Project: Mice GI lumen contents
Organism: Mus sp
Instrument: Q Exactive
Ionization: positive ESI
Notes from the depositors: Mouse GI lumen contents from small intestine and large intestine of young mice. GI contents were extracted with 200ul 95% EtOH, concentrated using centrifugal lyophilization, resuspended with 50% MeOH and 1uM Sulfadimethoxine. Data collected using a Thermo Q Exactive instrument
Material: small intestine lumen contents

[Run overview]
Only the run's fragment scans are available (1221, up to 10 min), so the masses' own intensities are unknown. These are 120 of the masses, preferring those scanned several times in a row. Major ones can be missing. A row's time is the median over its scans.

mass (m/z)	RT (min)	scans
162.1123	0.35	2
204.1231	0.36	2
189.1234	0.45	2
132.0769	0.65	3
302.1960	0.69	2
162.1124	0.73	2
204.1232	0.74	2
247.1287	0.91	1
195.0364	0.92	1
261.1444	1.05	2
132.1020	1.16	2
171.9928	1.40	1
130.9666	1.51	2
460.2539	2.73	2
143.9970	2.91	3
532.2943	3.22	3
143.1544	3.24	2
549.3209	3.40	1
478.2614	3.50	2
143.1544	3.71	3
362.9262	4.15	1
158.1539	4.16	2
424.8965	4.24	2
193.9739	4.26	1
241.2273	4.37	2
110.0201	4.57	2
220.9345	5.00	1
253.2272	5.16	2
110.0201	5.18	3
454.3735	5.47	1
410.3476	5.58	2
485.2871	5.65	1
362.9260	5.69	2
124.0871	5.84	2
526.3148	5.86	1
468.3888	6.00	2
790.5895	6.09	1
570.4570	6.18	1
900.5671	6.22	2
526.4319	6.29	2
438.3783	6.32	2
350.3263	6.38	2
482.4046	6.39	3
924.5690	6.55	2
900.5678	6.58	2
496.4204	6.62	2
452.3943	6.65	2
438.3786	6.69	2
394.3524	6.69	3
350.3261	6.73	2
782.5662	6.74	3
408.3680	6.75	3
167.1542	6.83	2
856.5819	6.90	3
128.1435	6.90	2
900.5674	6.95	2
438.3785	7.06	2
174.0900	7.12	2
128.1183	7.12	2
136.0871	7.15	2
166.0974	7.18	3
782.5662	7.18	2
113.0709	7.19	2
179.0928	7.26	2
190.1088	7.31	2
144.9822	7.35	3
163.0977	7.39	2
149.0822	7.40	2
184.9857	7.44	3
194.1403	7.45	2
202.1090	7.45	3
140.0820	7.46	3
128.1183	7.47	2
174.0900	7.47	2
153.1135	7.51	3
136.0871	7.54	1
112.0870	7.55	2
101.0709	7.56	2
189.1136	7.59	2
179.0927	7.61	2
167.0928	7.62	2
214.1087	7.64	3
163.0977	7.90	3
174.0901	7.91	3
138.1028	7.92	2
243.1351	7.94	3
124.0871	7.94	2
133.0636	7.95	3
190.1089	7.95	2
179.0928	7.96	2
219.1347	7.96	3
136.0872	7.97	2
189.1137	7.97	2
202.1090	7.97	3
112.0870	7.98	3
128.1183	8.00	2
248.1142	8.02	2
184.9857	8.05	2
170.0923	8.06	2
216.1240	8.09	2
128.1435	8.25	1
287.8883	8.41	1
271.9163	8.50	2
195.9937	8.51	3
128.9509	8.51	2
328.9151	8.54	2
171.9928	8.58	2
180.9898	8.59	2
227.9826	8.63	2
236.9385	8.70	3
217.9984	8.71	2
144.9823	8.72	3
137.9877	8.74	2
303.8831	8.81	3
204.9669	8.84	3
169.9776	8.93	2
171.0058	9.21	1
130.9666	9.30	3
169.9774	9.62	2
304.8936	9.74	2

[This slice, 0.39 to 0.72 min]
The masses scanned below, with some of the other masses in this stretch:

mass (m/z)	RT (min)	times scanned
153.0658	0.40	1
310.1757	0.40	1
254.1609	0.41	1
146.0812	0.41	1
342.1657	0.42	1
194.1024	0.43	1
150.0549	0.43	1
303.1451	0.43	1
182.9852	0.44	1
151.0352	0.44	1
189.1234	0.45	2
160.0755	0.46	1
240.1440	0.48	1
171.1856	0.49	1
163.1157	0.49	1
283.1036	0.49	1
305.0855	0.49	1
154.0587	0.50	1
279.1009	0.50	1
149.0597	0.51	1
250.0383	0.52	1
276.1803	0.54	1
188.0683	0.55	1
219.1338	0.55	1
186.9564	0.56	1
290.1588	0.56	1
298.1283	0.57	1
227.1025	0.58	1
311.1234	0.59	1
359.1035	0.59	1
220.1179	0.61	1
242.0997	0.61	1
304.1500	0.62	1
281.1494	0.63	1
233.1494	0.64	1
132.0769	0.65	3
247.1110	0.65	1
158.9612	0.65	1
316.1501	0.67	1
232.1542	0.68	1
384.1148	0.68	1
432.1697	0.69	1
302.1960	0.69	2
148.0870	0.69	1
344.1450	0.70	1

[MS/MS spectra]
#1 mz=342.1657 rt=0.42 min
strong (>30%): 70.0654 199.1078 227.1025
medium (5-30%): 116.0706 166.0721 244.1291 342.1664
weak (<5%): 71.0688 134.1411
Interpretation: Likely Pro-Glu-Pro, O=C(O)CCC(NC(=O)C1CCCN1)C(=O)N1CCCC1C(=O)O or a close isomer (C15H23N3O6, [M+H]+). (p = 0.71). Likely class: Polypeptides.
Assigned peaks:
  m/z 342.1664 precursor
  m/z 244.1291 C10H18N3O4+ (loss of C5H6O2)
  m/z 227.1025 C10H15N2O4+
  m/z 199.1078 C9H15N2O3+
  m/z 116.0706 C5H10NO2+
  m/z 70.0654 C4H8N+

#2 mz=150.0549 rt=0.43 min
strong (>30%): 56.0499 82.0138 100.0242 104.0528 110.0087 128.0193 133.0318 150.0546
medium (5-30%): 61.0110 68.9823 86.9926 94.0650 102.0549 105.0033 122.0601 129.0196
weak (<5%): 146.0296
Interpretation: Ion formula probably C8H8NO2+. This spectrum alone may not be enough to confirm it. Much of the strong signal is not assigned to this ion.

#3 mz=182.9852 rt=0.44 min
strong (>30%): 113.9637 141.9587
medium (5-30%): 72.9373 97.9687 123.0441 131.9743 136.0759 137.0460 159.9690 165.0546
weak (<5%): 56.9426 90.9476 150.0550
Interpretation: Reads as inorganic or metal-containing ion. (p = 0.80)

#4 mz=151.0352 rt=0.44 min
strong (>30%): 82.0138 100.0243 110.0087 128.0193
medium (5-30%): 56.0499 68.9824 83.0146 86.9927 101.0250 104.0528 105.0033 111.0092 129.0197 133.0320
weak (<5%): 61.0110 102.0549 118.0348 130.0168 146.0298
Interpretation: Probably not a sample metabolite as such: magnesium adduct ion, MgC5H7N2O2+. A better scan would help confirm this. (p = 0.77)

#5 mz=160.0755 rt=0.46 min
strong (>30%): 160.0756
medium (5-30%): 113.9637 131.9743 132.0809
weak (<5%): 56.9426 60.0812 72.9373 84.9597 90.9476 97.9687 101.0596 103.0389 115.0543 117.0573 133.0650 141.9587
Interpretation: The ion is C10H10NO+.

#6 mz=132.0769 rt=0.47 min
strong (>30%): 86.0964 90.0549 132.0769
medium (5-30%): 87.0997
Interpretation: The ion is C4H10N3O2+.

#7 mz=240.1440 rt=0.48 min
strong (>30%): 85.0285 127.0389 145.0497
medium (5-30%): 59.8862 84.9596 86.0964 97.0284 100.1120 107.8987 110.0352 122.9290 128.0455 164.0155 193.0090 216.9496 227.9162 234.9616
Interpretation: Ion formula probably C9H22NO6+. (p = 0.66).
Candidates for C9H18O6 [M+NH4]+, with the chance of each:
  44% 2-(hydroxymethyl)-6-propan-2-yloxyoxane-3,4,5-triol, CC(C)OC1OC(CO)C(O)C(O)C1O
  5% 2-(hydroxymethyl)-6-propoxyoxane-3,4,5-triol, CCCOC1OC(CO)C(O)C(O)C1O
  51% none of these
Assigned peaks:
  m/z 145.0497 C6H9O4+
  m/z 127.0389 C6H7O3+
  m/z 97.0284 C5H5O2+
  m/z 85.0285 C4H5O2+

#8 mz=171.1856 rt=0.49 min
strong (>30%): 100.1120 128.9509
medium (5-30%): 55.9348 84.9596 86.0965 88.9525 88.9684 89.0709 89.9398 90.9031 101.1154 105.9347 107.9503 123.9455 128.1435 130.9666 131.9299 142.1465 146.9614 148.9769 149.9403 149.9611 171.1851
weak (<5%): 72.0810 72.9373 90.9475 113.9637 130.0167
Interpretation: Likely formula C10H22N2 ([M+H]+, ion C10H23N2+). Much of the strong signal is not assigned to this ion.

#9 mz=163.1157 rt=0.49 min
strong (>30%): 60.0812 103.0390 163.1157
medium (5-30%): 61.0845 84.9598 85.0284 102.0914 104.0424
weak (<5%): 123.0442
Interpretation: The ion is C7H16NO3+. (p = 0.98) Likely class: Organonitrogen compounds. What was isolated is the M+1 isotope of that ion.

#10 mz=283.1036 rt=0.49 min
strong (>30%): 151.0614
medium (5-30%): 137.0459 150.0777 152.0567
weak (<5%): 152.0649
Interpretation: Likely formula C11H14N4O5 ([M+H]+, ion C11H15N4O5+). (p = 0.85).
Candidates for C11H14N4O5 [M+H]+, with the chance of each:
  7% 6-O-methylinosine, COc1ncnc2c1ncn2C1OC(CO)C(O)C1O
  6% 1-Methylinosine, Cn1cnc2c(ncn2C2OC(CO)C(O)C2O)c1=O
  87% none of these
Assigned peaks:
  m/z 151.0614 C6H7N4O+
  m/z 137.0459 C5H5N4O+

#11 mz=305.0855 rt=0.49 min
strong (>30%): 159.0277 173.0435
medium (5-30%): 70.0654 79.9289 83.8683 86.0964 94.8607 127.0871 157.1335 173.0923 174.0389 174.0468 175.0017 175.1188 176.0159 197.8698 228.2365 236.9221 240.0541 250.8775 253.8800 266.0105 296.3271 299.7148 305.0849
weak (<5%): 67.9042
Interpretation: Elutes with scan 10, and the two masses fit one molecule, C11H14N4O5, as [M+H]+ there and [M+Na]+ here. So this ion is probably C11H14N4NaO5+.
Candidates for C11H14N4O5 [M+Na]+, with the chance of each:
  11% 1-Methylinosine, Cn1cnc2c(ncn2C2OC(CO)C(O)C2O)c1=O
  5% 6-O-methylinosine, COc1ncnc2c1ncn2C1OC(CO)C(O)C1O
  84% none of these
Assigned peaks:
  m/z 305.0849 precursor
  m/z 174.0389 C6H8NO5+
  m/z 173.0923 C7H13N2O3+
  m/z 173.0435 C6H6N4NaO+
  m/z 159.0277 C5H4N4NaO+
  m/z 127.0871 C6H11N2O+
  m/z 86.0964 C5H12N+
  m/z 70.0654 C4H8N+

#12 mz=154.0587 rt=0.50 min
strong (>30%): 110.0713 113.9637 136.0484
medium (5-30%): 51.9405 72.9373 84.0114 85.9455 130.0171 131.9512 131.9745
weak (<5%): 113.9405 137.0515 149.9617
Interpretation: Likely Creatine, CN(CC(=O)O)C(=N)N (C4H9N3O2, [M+Na]+). (p = 0.79). Likely class: Carboxylic acids and derivatives. Another ion of the same compound would help confirm this.
Assigned peaks:
  m/z 136.0484 C4H7N3NaO+ (loss of H2O)

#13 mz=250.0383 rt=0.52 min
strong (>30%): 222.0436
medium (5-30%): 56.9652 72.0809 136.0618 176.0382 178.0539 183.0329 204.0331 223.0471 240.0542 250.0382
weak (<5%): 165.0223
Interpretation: Probably not a sample metabolite as such: calcium adduct ion, CaC10H12NO4+. (p = 0.67)

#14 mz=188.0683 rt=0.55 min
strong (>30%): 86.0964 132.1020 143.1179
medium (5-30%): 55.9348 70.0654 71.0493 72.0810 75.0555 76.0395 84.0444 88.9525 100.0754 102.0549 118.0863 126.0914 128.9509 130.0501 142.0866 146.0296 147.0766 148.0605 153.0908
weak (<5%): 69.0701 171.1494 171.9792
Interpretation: Ion formula probably C9H11NNaO2+. Possibly formed in the source. Much of the strong signal is not assigned to this ion.

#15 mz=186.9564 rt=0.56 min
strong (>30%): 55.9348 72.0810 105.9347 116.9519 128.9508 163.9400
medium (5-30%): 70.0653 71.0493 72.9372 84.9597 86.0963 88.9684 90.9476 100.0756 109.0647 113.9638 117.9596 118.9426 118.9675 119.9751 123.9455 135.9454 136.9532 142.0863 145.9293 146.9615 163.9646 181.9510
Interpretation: Reads as inorganic or metal-containing ion. (p = 0.80)

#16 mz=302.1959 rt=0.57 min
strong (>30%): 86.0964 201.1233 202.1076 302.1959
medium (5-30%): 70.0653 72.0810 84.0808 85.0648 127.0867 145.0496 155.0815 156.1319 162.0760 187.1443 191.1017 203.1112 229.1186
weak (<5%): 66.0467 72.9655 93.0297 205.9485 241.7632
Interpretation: Ion formula probably C15H28NO5+. (p = 0.61).
Candidates for C15H27NO5 [M+H]+, with the chance of each:
  20% CC1(C)CC(O)CC(C)(C)N1CCOC(=O)CCC(=O)O
  9% CC1(C)CC(O)CC(C)(C)N1C(CCCC(=O)O)C(=O)O (in silico)
  4% CC1(C)CC(O)CC(C)(C)N1CCOC(=O)CCOC=O
  67% none of these
Assigned peaks:
  m/z 302.1959 precursor
  m/z 202.1076 C9H16NO4+
  m/z 162.0760 C6H12NO4+
  m/z 145.0496 C6H9O4+
  m/z 86.0964 C5H12N+
  m/z 85.0648 C5H9O+
  m/z 84.0808 C5H10N+
  m/z 72.0810 C4H10N+
  m/z 70.0653 C4H8N+

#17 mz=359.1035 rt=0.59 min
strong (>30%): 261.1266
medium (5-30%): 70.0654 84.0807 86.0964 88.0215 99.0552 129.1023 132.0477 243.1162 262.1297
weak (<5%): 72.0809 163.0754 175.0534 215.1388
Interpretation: Likely Phosphopantetheine, CC(C)(COP(=O)(O)O)C(O)C(=O)NCCC(=O)NCCS (C11H23N2O7PS, [M+H]+). (p = 0.72). Likely class: Organic phosphoric acids and derivatives.
Candidates for C11H23N2O7PS [M+H]+, with the chance of each:
  72% Phosphopantetheine, CC(C)(COP(=O)(O)O)C(O)C(=O)NCCC(=O)NCCS
  7% 4'-Phosphopantetheine, CC(C)(COO[PH](=O)O)C(O)C(=O)NCCC(=O)NCCS
  3% CC(C)(CO)C(OP(=O)(O)O)C(=O)NCCC(=O)NCCS
  18% none of these
Assigned peaks:
  m/z 261.1266 C11H21N2O3S+ (loss of H3PO4)
  m/z 215.1388 C10H19N2O3+
  m/z 175.0534 C6H11N2O2S+
  m/z 163.0754 C10H11O2+
  m/z 132.0477 C5H10NOS+
  m/z 129.1023 C6H13N2O+
  m/z 99.0552 C4H7N2O+
  m/z 88.0215 C3H6NS+
  m/z 86.0964 C5H12N+
  m/z 84.0807 C5H10N+
  m/z 72.0809 C4H10N+
  m/z 70.0654 C4H8N+

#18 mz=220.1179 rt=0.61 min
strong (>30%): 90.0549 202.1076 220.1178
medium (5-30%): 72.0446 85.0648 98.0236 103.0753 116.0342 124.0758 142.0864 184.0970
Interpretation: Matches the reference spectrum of pantothenic acid. Formula C9H17NO5, ion [M+H]+, structure CC(C)(CO)C(O)C(=O)NCCC(=O)O. No standard was run, so an isomer is possible. Class: Organic oxygen compounds / Organooxygen compounds.
Assigned peaks:
  m/z 220.1178 precursor
  m/z 202.1076 C9H16NO4+ (loss of H2O)
  m/z 184.0970 C9H14NO3+ (loss of 2 H2O)
  m/z 142.0864 C7H12NO2+ (loss of C2H6O3)
  m/z 124.0758 C7H10NO+
  m/z 116.0342 C4H6NO3+
  m/z 103.0753 C5H11O2+
  m/z 98.0236 C4H4NO2+
  m/z 90.0549 C3H8NO2+
  m/z 85.0648 C5H9O+
  m/z 72.0446 C3H6NO+

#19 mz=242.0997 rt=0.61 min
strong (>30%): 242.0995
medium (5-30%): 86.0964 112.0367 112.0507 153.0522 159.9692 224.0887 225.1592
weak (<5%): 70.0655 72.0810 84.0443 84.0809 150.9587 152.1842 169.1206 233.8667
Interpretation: Elutes with scan 18, and together they fit one molecule, C9H17NO5, as [M+H]+ there and [M+Na]+ here. So this ion is probably C9H17NNaO5+.

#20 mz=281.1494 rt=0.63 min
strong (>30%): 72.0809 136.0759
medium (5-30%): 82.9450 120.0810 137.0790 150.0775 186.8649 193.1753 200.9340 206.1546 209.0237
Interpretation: Tentatively Val-Tyr, CC(C)C(N)C(=O)NC(Cc1ccc(O)cc1)C(=O)O or a related isomer (C14H20N2O4, [M+H]+). (p = 0.66). Likely class: Carboxylic acids and derivatives.
Candidates for C14H20N2O4 [M+H]+, with the chance of each:
  21% Val-Tyr, CC(C)C(N)C(=O)NC(Cc1ccc(O)cc1)C(=O)O
  5% Tyrosyl-Valine, CC(C)C(NC(=O)C(N)Cc1ccc(O)cc1)C(=O)O
  74% none of these
Assigned peaks:
  m/z 206.1546 C13H20NO+ (loss of CHNO3)
  m/z 136.0759 C8H10NO+
  m/z 120.0810 C8H10N+
  m/z 72.0809 C4H10N+

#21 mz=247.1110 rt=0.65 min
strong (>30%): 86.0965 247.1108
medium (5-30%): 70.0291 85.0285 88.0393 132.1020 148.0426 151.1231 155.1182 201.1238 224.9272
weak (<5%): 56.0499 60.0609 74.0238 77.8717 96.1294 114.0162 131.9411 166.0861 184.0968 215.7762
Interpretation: Ion formula probably C10H19N2O3S+. (p = 0.84). Likely class: Carboxylic acids and derivatives.
Assigned peaks:
  m/z 247.1108 precursor
  m/z 201.1238 C9H17N2O3+ (loss of CH2S)
  m/z 184.0968 C9H14NO3+ (loss of CH5NS)
  m/z 166.0861 C9H12NO2+
  m/z 155.1182 C8H15N2O+ (loss of C2H4O2S)
  m/z 151.1231 C9H15N2+ (loss of CH4O3S)
  m/z 148.0426 C5H10NO2S+ (loss of C5H9NO)
  m/z 132.1020 C6H14NO2+
  m/z 88.0393 C3H6NO2+
  m/z 86.0965 C5H12N+
  m/z 85.0285 C4H5O2+
  m/z 74.0238 C2H4NO2+
  m/z 70.0291 C3H4NO+
  m/z 56.0499 C3H6N+

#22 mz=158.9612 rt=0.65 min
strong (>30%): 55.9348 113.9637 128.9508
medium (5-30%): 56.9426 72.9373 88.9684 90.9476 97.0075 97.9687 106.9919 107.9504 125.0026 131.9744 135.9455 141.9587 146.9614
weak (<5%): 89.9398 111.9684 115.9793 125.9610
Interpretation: Reads as inorganic or metal-containing ion. (p = 0.80)

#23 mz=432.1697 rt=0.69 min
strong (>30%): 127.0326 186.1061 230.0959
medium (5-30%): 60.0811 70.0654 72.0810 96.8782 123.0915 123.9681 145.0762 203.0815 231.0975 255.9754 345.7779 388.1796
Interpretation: Ranked ion formulas (unconfirmed): C20H26N5O4S+ 0.59. Top candidate: [M+H]+ of C20H25N5O4S. Assuming C20H26N5O4S+: assigned product ions: 388.1796 C19H26N5O2S+, 203.0815 C11H11N2O2+, 186.1061 C8H16N3S+, 145.0762 C9H9N2+, 127.0326 C5H7N2S+, 123.0915 C7H11N2+, 72.0810 C4H10N+, 70.0654 C4H8N+, 60.0811 C3H10N+.

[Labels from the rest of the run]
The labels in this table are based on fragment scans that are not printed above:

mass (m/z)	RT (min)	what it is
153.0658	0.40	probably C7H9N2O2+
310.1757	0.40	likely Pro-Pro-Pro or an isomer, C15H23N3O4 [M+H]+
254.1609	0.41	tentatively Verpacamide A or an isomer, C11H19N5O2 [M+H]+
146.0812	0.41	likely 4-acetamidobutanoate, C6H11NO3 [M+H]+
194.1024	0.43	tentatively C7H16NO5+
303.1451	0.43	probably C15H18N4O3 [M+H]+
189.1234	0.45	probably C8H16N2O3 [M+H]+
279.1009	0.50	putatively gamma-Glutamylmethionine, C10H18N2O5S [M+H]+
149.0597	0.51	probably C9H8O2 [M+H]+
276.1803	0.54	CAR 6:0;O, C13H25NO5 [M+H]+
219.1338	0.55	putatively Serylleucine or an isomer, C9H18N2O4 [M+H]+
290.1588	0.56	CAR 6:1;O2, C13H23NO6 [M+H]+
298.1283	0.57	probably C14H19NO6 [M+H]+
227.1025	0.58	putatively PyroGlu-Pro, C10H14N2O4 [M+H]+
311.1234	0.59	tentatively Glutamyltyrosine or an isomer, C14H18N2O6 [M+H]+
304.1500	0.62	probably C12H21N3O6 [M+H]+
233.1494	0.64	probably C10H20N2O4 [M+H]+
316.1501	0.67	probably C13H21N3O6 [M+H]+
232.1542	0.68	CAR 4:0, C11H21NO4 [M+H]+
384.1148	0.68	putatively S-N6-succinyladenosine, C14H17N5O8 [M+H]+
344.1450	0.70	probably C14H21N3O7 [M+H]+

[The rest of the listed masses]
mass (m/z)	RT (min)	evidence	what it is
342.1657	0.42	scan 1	likely Pro-Glu-Pro or an isomer, C15H23N3O6 [M+H]+
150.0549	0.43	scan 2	tentatively C8H8NO2+ (the spectrum may be mixed)
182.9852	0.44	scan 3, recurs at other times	probably an inorganic or metal-containing ion (perhaps background, or a peak's tail)
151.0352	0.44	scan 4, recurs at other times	probably a magnesium adduct ion (perhaps background, or a peak's tail)
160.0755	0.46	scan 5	probably C10H10NO+
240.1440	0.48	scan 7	tentatively C9H22NO6+
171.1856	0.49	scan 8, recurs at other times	probably C10H22N2 [M+H]+ (the spectrum may be mixed) (perhaps background, or a peak's tail)
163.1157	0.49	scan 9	perhaps an isotope peak of C7H16NO3+
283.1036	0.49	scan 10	probably C11H14N4O5 [M+H]+
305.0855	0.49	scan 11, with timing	probably [M+Na]+ of the molecule that gives 283.1036 (C11H14N4O5)
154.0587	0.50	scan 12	likely Creatine, C4H9N3O2 [M+Na]+
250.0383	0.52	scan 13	probably a calcium adduct ion
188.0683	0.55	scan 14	tentatively C9H11NNaO2+ (the spectrum may be mixed)
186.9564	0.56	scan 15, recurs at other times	probably an inorganic or metal-containing ion (perhaps background, or a peak's tail)
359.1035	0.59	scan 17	likely Phosphopantetheine, C11H23N2O7PS [M+H]+
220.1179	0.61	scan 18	putatively pantothenic acid, C9H17NO5 [M+H]+
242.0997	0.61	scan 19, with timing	probably [M+Na]+ of the molecule that gives 220.1179 (putatively pantothenic acid)
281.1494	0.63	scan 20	tentatively Val-Tyr or an isomer, C14H20N2O4 [M+H]+
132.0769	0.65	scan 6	probably C4H10N3O2+
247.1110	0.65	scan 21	tentatively C10H19N2O3S+
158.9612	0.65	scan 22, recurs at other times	probably an inorganic or metal-containing ion (perhaps background, or a peak's tail)
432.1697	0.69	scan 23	unknown
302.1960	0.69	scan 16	tentatively C15H28NO5+
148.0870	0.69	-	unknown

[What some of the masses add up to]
- At 0.49 min, 2 masses probably come from one molecule, C11H14N4O5: 283.1036 [M+H]+ and 305.0855 [M+Na]+.
- At 0.61 min, 2 masses probably come from one molecule, putatively pantothenic acid (C9H17NO5): 220.1179 [M+H]+ and 242.0997 [M+Na]+.